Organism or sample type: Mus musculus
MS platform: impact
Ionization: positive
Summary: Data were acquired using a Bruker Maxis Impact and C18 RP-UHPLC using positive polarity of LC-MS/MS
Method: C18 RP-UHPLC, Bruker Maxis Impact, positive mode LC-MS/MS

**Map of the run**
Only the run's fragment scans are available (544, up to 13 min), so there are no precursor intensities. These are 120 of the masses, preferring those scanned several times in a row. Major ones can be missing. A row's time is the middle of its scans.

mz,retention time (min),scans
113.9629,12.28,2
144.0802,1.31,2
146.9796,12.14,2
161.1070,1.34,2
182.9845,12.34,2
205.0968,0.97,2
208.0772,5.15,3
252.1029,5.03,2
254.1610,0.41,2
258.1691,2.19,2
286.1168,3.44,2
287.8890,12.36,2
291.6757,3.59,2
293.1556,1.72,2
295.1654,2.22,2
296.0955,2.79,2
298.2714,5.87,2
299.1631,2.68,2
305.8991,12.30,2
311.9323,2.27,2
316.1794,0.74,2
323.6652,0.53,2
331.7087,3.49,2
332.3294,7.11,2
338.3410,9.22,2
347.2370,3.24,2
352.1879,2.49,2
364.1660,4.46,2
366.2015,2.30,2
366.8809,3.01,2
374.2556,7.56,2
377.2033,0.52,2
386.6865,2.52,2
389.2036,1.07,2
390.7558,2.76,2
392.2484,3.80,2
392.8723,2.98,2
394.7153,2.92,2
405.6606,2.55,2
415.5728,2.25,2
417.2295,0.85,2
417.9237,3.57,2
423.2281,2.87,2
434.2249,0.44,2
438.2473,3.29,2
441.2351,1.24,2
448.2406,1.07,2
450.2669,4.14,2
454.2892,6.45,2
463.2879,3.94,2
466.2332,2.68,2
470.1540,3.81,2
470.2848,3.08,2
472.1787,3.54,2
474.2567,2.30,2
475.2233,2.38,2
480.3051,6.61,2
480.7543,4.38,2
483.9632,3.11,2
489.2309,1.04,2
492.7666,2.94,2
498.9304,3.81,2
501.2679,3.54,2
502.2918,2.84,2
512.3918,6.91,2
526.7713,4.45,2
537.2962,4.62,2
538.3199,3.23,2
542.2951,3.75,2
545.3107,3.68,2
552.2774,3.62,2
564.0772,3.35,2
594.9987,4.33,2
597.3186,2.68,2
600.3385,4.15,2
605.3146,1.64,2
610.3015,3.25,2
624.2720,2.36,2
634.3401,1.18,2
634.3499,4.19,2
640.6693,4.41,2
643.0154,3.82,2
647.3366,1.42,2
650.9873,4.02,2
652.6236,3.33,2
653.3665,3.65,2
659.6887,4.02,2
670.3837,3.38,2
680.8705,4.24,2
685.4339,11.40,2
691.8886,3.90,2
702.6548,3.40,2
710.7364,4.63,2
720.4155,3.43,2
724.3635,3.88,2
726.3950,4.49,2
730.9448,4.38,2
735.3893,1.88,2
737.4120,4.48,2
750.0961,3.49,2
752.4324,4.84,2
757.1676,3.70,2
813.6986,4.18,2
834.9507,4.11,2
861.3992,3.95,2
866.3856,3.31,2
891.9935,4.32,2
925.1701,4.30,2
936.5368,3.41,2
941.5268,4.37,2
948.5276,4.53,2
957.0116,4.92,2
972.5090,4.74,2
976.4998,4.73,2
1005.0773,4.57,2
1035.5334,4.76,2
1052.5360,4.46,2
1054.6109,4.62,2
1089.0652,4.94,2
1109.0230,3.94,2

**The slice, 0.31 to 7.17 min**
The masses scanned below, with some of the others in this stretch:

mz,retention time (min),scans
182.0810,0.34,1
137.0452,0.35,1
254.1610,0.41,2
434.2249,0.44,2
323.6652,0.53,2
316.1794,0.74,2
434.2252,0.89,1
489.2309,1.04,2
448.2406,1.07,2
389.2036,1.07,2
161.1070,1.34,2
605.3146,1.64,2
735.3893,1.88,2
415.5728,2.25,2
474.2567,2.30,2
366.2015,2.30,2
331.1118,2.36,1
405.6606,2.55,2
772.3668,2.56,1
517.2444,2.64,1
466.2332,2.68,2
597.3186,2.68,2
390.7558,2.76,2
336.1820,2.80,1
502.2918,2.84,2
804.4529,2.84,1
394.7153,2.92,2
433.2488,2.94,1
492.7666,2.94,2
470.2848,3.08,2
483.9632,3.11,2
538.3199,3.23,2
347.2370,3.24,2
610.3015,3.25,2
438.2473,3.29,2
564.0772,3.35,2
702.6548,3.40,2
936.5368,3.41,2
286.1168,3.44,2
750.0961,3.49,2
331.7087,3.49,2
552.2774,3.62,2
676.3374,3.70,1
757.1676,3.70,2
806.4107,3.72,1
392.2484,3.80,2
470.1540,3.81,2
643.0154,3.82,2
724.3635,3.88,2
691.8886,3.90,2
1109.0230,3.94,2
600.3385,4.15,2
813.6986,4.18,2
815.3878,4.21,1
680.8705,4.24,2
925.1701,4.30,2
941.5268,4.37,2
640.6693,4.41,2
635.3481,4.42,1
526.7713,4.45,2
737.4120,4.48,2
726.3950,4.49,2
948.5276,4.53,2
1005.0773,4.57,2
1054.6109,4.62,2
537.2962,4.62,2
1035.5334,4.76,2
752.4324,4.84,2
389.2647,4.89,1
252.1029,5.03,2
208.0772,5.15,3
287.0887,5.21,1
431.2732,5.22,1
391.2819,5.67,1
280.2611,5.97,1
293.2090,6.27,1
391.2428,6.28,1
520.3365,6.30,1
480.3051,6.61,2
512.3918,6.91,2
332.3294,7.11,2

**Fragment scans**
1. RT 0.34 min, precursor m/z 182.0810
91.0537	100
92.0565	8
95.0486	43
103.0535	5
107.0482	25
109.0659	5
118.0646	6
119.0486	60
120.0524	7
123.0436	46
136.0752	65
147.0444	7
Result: [M+H]+ of C9H11NO3, probably Tyrosine, NC(Cc1ccc(O)cc1)C(=O)O. Confidence 0.89. Class: Carboxylic acids and derivatives.
Structure candidates for C9H11NO3 [M+H]+, most likely first: Tyrosine, NC(Cc1ccc(O)cc1)C(=O)O, p=89% | none of these, p=11%
Assigned peaks: 91.0537 = C7H7+ benzyl/tropylium | 95.0486 = C6H7O+ (C3H5NO2 lost) | 103.0535 = C8H7+ (CH5NO3 lost) | 107.0482 = C7H7O+ hydroxybenzyl | 109.0659 = C7H9O+ (C2H3NO2 lost) | 118.0646 = C8H8N+ (CH2O2 + H2O lost) | 119.0486 = C8H7O+ (CH5NO2 lost) | 123.0436 = C7H7O2+ (C2H5NO lost) | 136.0752 = C8H10NO+ tyrosine immonium | 147.0444 = C9H7O2+ (H2O + NH3 lost)

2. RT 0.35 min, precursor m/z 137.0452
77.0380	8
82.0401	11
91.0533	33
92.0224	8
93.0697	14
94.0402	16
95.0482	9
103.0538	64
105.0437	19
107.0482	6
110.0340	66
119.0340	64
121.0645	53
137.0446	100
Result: [M+H]+ of C5H4N4O, probably Hypoxanthine, Oc1ncnc2nc[nH]c12.

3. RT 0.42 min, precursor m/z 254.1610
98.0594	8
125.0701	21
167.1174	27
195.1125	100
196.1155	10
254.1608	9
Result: [M+H]+ of C11H19N5O2; a weak lead is Verpacamide A, NC(N)=NCCCC1NC(=O)C2CCCN2C1=O or something close to it. Confidence 0.68.
Assigned peaks: 98.0594 = C5H8NO+ | 125.0701 = C6H9N2O+ | 167.1174 = C9H15N2O+ (C2H5N3O lost) | 195.1125 = C10H15N2O2+ (CH5N3 lost) | 254.1608 = C11H20N5O2+ precursor

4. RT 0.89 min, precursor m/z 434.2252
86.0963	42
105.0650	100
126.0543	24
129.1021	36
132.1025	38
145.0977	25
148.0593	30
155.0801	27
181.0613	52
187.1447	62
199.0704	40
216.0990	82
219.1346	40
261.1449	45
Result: Likely formula C17H31N5O8 ([M+H]+, ion C17H32N5O8+). Confidence 0.88.
Assigned peaks: 86.0963 = C5H12N+ | 105.0650 = C3H9N2O2+ | 126.0543 = C6H8NO2+ | 129.1021 = C6H13N2O+ | 132.1025 = C6H14NO2+ | 145.0977 = C6H13N2O2+ | 155.0801 = C7H11N2O2+ | 181.0613 = C8H9N2O3+ | 187.1447 = C9H19N2O2+ | 199.0704 = C8H11N2O4+

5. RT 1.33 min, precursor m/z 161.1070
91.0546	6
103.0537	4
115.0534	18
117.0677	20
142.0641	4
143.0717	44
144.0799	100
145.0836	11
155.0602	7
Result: [M+H]+ of C10H12N2, probably Tryptamine, NCCc1c[nH]c2ccccc12. Confidence 0.83.
Structure candidates for C10H12N2 [M+H]+, most likely first: Tryptamine, NCCc1c[nH]c2ccccc12, p=83% | none of these, p=17%
Assigned peaks: 91.0546 = C7H7+ (C3H6N2 lost) | 103.0537 = C8H7+ (C2H6N2 lost) | 115.0534 = C9H7+ (CH6N2 lost) | 117.0677 = C9H9+ (CH4N2 lost) | 144.0799 = C10H10N+ (NH3 lost)

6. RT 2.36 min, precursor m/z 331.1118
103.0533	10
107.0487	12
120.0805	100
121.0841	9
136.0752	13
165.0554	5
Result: Likely formula C17H18N2O3S ([M+H]+, ion C17H19N2O3S+). Confidence 0.77.
Assigned peaks: 103.0533 = C8H7+ | 107.0487 = C7H7O+ | 120.0805 = C8H10N+ | 136.0752 = C8H10NO+

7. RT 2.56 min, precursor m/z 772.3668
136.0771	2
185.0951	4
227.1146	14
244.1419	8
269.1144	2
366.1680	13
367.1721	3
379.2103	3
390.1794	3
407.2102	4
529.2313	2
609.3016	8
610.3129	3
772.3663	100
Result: Likely formula C35H49N9O11 ([M+H]+, ion C35H50N9O11+). Confidence 0.87.
Structure candidates for C35H49N9O11 [M+H]+, most likely first: N=C(N)NCCCC(NC(=O)C(N)CO)C(=O)NC(Cc1ccc(O)cc1)C(=O)N1CCCC1C(=O)NC(CO)C(=O)NC(Cc1ccc(O)cc1)C(=O)O (in silico), p=22% | none of these, p=78%
Assigned peaks: 185.0951 = C13H13O+ | 772.3663 = C35H50N9O11+ precursor

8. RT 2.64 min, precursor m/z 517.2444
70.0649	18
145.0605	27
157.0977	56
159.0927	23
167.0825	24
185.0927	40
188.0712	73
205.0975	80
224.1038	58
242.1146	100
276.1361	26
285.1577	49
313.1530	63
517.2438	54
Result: Likely formula C24H32N6O7 ([M+H]+, ion C24H33N6O7+). A better scan would help confirm this. Confidence 0.79.
Structure candidates for C24H32N6O7 [M+H]+, most likely first: CC(NC(=O)CNC(=O)C(CO)NC(=O)C1CCCN1)C(=O)NC(Cc1c[nH]c2ccccc12)C(=O)O (in silico), p=16% | none of these, p=84%
Assigned peaks: 70.0649 = C4H8N+ | 145.0605 = C5H9N2O3+ | 157.0977 = C7H13N2O2+ | 159.0927 = C10H11N2+ | 167.0825 = C8H11N2O2+ | 185.0927 = C8H13N2O3+ | 188.0712 = C11H10NO2+ | 205.0975 = C11H13N2O2+ | 276.1361 = C19H18NO+ | 285.1577 = C17H21N2O2+ | 313.1530 = C18H21N2O3+

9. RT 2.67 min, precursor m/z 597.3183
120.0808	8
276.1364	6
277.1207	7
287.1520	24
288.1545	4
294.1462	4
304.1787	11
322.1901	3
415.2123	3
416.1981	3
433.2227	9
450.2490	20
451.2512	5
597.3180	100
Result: Likely formula C29H40N8O6 ([M+H]+, ion C29H41N8O6+). A better scan would help confirm this. Confidence 0.80.
Structure candidates for C29H40N8O6 [M+H]+, most likely first: N=C(N)NCCCC(NC(=O)C(N)Cc1ccccc1)C(=O)NC(CCC(N)=O)C(=O)NC(Cc1ccccc1)C(=O)O (in silico), p=16% | none of these, p=84%
Assigned peaks: 120.0808 = C8H10N+ | 276.1364 = C19H18NO+ | 322.1901 = C20H24N3O+ | 433.2227 = C25H29N4O3+ | 450.2490 = C25H32N5O3+ | 597.3180 = C29H41N8O6+ precursor

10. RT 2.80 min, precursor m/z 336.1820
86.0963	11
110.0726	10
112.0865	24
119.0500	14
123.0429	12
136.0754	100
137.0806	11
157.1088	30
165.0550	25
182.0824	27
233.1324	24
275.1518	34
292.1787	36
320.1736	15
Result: Ion formula probably C18H26NO5+. A better scan would help confirm this. Confidence 0.75.
Assigned peaks: 86.0963 = C5H12N+ | 119.0500 = C8H7O+ | 123.0429 = C7H7O2+ | 136.0754 = C8H10NO+ | 165.0550 = C9H9O3+

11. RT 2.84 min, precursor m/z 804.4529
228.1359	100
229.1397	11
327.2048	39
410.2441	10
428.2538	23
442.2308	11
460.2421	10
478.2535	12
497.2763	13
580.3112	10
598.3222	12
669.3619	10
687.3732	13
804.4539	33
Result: Likely formula C34H61N9O13 ([M+H]+, ion C34H62N9O13+). Confidence 0.82.
Structure candidates for C34H61N9O13 [M+H]+, most likely first: CC(NC(=O)C(NC(=O)C(CO)NC(=O)C(NC(=O)C(NC(=O)C(CCC(N)=O)NC(=O)C(N)C(C)C)C(C)C)C(C)O)C(C)O)C(=O)NC(C(=O)O)C(C)C (in silico), p=13% | none of these, p=87%
Assigned peaks: 228.1359 = C15H18NO+

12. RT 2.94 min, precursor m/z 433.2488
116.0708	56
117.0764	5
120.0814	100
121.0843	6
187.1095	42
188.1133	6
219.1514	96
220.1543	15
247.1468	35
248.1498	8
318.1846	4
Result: Likely CC(NC(=O)C(NC(=O)C(N)Cc1ccccc1)C(C)C)C(=O)N1CCCC1C(=O)O or a close isomer (C22H32N4O5, [M+H]+). Confidence 0.77.
Assigned peaks: 116.0708 = C5H10NO2+ | 120.0814 = C8H10N+ | 247.1468 = C19H19+

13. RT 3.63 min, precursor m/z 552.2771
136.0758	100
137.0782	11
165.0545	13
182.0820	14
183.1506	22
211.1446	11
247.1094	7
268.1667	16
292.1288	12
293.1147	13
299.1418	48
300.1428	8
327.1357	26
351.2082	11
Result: Ion formula probably C27H39N5NaO6+. Another ion of the same compound would help confirm this. Confidence 0.60.
Assigned peaks: 136.0758 = C8H10NO+ | 165.0545 = C9H9O3+ | 182.0820 = C9H12NO3+

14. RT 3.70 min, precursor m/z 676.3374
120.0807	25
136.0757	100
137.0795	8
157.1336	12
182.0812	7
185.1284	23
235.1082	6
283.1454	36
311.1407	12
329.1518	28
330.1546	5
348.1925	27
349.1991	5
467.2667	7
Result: Likely formula C34H47N5O8 ([M+Na]+, ion C34H47N5NaO8+). Another ion of the same compound would help confirm this. Confidence 0.73.
Assigned peaks: 120.0807 = C8H10N+ | 136.0757 = C8H10NO+ | 157.1336 = C8H17N2O+ | 182.0812 = C9H12NO3+

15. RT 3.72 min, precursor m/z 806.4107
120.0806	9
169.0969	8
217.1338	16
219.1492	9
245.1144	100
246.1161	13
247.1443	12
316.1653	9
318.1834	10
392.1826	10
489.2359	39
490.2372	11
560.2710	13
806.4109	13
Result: Likely formula C41H55N7O10 ([M+H]+, ion C41H56N7O10+). A better scan would help confirm this. Confidence 0.82.
Structure candidates for C41H55N7O10 [M+H]+, most likely first: CC(NC(=O)C(NC(=O)C(N)Cc1ccccc1)C(C)C)C(=O)N1CCCC1C(=O)NC(Cc1ccccc1)C(=O)N1CCCC1C(=O)NC(CCC(=O)O)C(=O)O, p=48% | none of these, p=52%
Assigned peaks: 120.0806 = C8H10N+ | 169.0969 = C8H13N2O2+ | 217.1338 = C13H17N2O+ | 219.1492 = C13H19N2O+ | 806.4109 = C41H56N7O10+ precursor

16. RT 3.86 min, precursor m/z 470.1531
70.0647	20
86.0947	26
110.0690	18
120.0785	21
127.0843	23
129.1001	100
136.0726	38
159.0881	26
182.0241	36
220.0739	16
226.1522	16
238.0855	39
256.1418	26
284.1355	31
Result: Ion formula probably C20H28N3O8S+. A better scan would help confirm this. Confidence 0.73.
Assigned peaks: 70.0647 = C4H8N+ | 86.0947 = C5H12N+ | 110.0690 = C5H8N3+ | 120.0785 = C8H10N+ | 127.0843 = C6H11N2O+ | 129.1001 = C6H13N2O+ | 226.1522 = C11H20N3O2+ | 256.1418 = C15H18N3O+

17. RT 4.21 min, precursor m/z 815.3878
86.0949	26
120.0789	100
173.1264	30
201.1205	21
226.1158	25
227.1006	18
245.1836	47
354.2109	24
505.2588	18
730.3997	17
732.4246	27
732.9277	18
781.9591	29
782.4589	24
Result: Ion formula probably C43H55N6O10+. A better scan would help confirm this. Confidence 0.72.
Structure candidates for C43H54N6O10 [M+H]+, most likely first: CC(C)CC(NC(=O)C(CCC(=O)O)NC(=O)C1CCCN1C(=O)C(Cc1ccc(O)cc1)NC(=O)C(N)Cc1ccccc1)C(=O)NC(Cc1ccccc1)C(=O)O, p=22% | none of these, p=78%
Assigned peaks: 86.0949 = C5H12N+ | 120.0789 = C8H10N+ | 173.1264 = C8H17N2O2+ | 245.1836 = C12H25N2O3+

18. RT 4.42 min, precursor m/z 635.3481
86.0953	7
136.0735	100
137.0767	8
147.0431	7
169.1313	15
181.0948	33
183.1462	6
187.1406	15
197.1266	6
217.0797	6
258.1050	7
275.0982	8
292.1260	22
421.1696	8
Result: Ion formula probably C36H52NaO8+. Another ion of the same compound would help confirm this. Confidence 0.54.
Assigned peaks: 147.0431 = C9H7O2+ | 217.0797 = C11H14NaO3+

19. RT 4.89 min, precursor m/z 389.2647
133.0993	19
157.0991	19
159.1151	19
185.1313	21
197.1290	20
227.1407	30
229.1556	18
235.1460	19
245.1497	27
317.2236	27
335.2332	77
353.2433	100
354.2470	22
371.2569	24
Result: Composition C24H37O4+; not identified further. A better scan would help confirm this. Confidence 0.94.
Assigned peaks: 133.0993 = C10H13+ | 157.0991 = C12H13+ | 159.1151 = C12H15+ | 185.1313 = C14H17+ | 197.1290 = C15H17+ | 227.1407 = C16H19O+ | 229.1556 = C16H21O+ | 245.1497 = C16H21O2+ | 317.2236 = C24H29+ | 335.2332 = C24H31O+ (3 H2O lost) | 353.2433 = C24H33O2+ (2 H2O lost) | 371.2569 = C24H35O3+ (H2O lost)

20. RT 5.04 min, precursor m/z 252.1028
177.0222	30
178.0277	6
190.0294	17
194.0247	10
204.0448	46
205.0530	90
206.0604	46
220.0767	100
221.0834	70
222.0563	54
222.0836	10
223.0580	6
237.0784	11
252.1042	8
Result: Reads as metal adduct ion. Confidence 0.63.

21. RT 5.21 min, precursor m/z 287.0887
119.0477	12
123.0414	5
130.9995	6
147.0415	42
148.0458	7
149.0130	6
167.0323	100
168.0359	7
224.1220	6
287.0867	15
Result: [M+H]+ of C16H14O5; best candidate, uncertain: Sakuranetin, COc1cc(O)c2c(c1)OC(c1ccc(O)cc1)CC2=O. A better scan would help confirm this. Confidence 0.65.
Structure candidates for C16H14O5 [M+H]+, most likely first: Sakuranetin, COc1cc(O)c2c(c1)OC(c1ccc(O)cc1)CC2=O, p=65% | none of these, p=35%
Assigned peaks: 119.0477 = C8H7O+ | 147.0415 = C9H7O2+ | 167.0323 = C8H7O4+ | 287.0867 = C16H15O5+ precursor

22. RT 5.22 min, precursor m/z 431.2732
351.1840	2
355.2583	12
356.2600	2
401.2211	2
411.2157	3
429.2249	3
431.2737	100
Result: Ion formula probably C24H40NaO5+. A better scan would help confirm this.

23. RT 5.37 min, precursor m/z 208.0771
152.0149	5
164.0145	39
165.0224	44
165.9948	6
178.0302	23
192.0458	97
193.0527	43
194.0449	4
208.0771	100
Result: Ion formula probably C11H14NOS+. A better scan would help confirm this. Confidence 0.77.
Assigned peaks: 152.0149 = C7H6NOS+ (C4H8 lost) | 164.0145 = C8H6NOS+ (C3H8 lost) | 178.0302 = C9H8NOS+ (C2H6 lost) | 192.0458 = C10H10NOS+ (CH4 lost) | 208.0771 = C11H14NOS+ precursor

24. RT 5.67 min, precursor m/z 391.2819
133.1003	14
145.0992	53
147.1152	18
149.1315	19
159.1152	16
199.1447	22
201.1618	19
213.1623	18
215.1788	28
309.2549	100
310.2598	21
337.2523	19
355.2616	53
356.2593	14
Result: Likely formula C24H38O4 ([M+H]+, ion C24H39O4+). A better scan would help confirm this. Confidence 0.87.
Assigned peaks: 133.1003 = C10H13+ | 145.0992 = C11H13+ | 147.1152 = C11H15+ | 149.1315 = C11H17+ | 159.1152 = C12H15+ | 199.1447 = C15H19+ | 201.1618 = C15H21+ | 213.1623 = C16H21+ | 215.1788 = C16H23+ | 309.2549 = C23H33+ | 337.2523 = C24H33O+ (3 H2O lost) | 355.2616 = C24H35O2+ (2 H2O lost)

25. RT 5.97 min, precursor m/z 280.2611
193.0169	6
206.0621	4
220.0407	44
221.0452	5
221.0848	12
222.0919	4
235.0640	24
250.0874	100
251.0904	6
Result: Ion formula probably C18H34NO+. A better scan would help confirm this. Much of the strong signal is not assigned to this ion.

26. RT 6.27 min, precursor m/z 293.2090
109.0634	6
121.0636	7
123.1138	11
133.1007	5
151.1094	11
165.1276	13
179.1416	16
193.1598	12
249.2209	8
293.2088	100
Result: Ion formula probably C18H29O3+. A better scan would help confirm this. Confidence 0.74.
Assigned peaks: 109.0634 = C7H9O+ | 121.0636 = C8H9O+ | 133.1007 = C10H13+ | 151.1094 = C10H15O+ | 165.1276 = C11H17O+ | 179.1416 = C12H19O+ | 193.1598 = C13H21O+ | 249.2209 = C17H29O+ (CO2 lost) | 293.2088 = C18H29O3+ precursor

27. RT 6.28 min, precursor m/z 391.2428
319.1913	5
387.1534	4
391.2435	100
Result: Ion formula probably C21H36NaO5+. A better scan would help confirm this.

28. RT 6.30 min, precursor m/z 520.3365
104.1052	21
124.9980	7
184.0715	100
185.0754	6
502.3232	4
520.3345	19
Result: A weak lead: LPC 18:2, C26H50NO7P, [M+H]+. Confidence 0.67.
Assigned peaks: 104.1052 = C5H14NO+ | 124.9980 = C2H6O4P+ | 184.0715 = C5H15NO4P+ | 502.3232 = C26H49NO6P+ (H2O lost) | 520.3345 = C26H51NO7P+ precursor

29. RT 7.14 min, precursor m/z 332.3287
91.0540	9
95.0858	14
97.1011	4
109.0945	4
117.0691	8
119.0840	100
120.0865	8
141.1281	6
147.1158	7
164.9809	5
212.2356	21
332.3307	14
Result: [M]+ of C23H42N; a weak lead is dodecyl-[(4-ethylphenyl)methyl]-dimethylazanium, CCCCCCCCCCCC[N+](C)(C)Cc1ccc(CC)cc1 or something close to it. Confidence 0.57.
Assigned peaks: 91.0540 = C7H7+ | 95.0858 = C7H11+ | 97.1011 = C7H13+ | 117.0691 = C9H9+ | 119.0840 = C9H11+ | 147.1158 = C11H15+ | 212.2356 = C14H30N+ | 332.3307 = C23H42N+ precursor

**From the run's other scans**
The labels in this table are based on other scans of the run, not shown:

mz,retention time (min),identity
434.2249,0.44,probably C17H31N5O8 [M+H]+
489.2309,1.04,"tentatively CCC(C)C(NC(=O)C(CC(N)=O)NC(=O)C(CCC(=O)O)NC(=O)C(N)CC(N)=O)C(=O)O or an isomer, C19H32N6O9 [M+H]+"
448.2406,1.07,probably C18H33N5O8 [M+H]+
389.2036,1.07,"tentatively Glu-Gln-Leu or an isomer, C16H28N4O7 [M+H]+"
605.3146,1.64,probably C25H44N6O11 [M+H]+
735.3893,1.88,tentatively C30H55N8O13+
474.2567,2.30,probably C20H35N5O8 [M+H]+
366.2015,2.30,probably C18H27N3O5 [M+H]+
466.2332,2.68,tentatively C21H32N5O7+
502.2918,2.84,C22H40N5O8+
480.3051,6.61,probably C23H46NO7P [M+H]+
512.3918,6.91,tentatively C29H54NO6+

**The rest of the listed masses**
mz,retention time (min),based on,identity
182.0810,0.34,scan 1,"likely Tyrosine, C9H11NO3 [M+H]+"
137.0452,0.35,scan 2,"likely Hypoxanthine, C5H4N4O [M+H]+"
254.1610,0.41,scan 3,"tentatively Verpacamide A or an isomer, C11H19N5O2 [M+H]+"
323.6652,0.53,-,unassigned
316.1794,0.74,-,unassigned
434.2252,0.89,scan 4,probably C17H31N5O8 [M+H]+
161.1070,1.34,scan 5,"likely Tryptamine, C10H12N2 [M+H]+"
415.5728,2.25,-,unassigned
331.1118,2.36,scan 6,probably C17H18N2O3S [M+H]+
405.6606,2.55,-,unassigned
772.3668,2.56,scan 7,probably C35H49N9O11 [M+H]+
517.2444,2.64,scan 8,probably C24H32N6O7 [M+H]+
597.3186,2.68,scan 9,probably C29H40N8O6 [M+H]+
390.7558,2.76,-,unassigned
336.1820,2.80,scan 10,tentatively C18H26NO5+
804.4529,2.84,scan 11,probably C34H61N9O13 [M+H]+
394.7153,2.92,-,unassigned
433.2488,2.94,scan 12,"likely CC(NC(=O)C(NC(=O)C(N)Cc1ccccc1)C(C)C)C(=O)N1CCCC1C(=O)O or an isomer, C22H32N4O5 [M+H]+"
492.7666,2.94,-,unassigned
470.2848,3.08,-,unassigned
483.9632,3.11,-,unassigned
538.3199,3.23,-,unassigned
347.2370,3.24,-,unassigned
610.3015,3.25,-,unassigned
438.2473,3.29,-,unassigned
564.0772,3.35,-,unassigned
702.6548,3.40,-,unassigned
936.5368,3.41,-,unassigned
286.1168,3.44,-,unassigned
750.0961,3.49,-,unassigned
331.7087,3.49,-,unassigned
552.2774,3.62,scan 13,tentatively C27H39N5NaO6+
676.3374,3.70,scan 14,probably C34H47N5O8 [M+Na]+
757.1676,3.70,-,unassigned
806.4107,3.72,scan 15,probably C41H55N7O10 [M+H]+
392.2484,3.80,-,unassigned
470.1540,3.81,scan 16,tentatively C20H28N3O8S+
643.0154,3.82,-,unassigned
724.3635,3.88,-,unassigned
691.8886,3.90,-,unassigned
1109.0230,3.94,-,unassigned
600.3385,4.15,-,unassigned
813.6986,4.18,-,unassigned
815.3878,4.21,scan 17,tentatively C43H55N6O10+
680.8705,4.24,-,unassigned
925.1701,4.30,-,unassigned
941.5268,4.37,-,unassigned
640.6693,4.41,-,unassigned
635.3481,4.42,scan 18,tentatively C36H52NaO8+
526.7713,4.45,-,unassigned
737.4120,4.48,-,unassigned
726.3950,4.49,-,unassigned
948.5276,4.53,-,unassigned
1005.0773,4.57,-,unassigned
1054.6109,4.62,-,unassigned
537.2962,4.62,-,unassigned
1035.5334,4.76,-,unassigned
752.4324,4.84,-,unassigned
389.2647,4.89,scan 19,probably C24H37O4+
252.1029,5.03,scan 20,probably a metal adduct ion
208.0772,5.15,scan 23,tentatively C11H14NOS+
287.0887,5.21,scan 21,"tentatively Sakuranetin, C16H14O5 [M+H]+"
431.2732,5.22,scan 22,tentatively C24H40NaO5+
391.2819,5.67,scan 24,probably C24H38O4 [M+H]+
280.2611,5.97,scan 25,tentatively C18H34NO+ (the spectrum may be mixed)
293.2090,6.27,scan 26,tentatively C18H29O3+
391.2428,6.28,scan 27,tentatively C21H36NaO5+
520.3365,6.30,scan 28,"tentatively LPC 18:2, C26H50NO7P [M+H]+"
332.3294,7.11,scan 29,"tentatively dodecyl-[(4-ethylphenyl)methyl]-dimethylazanium or an isomer, C23H42N [M]+, usually a lab contaminant"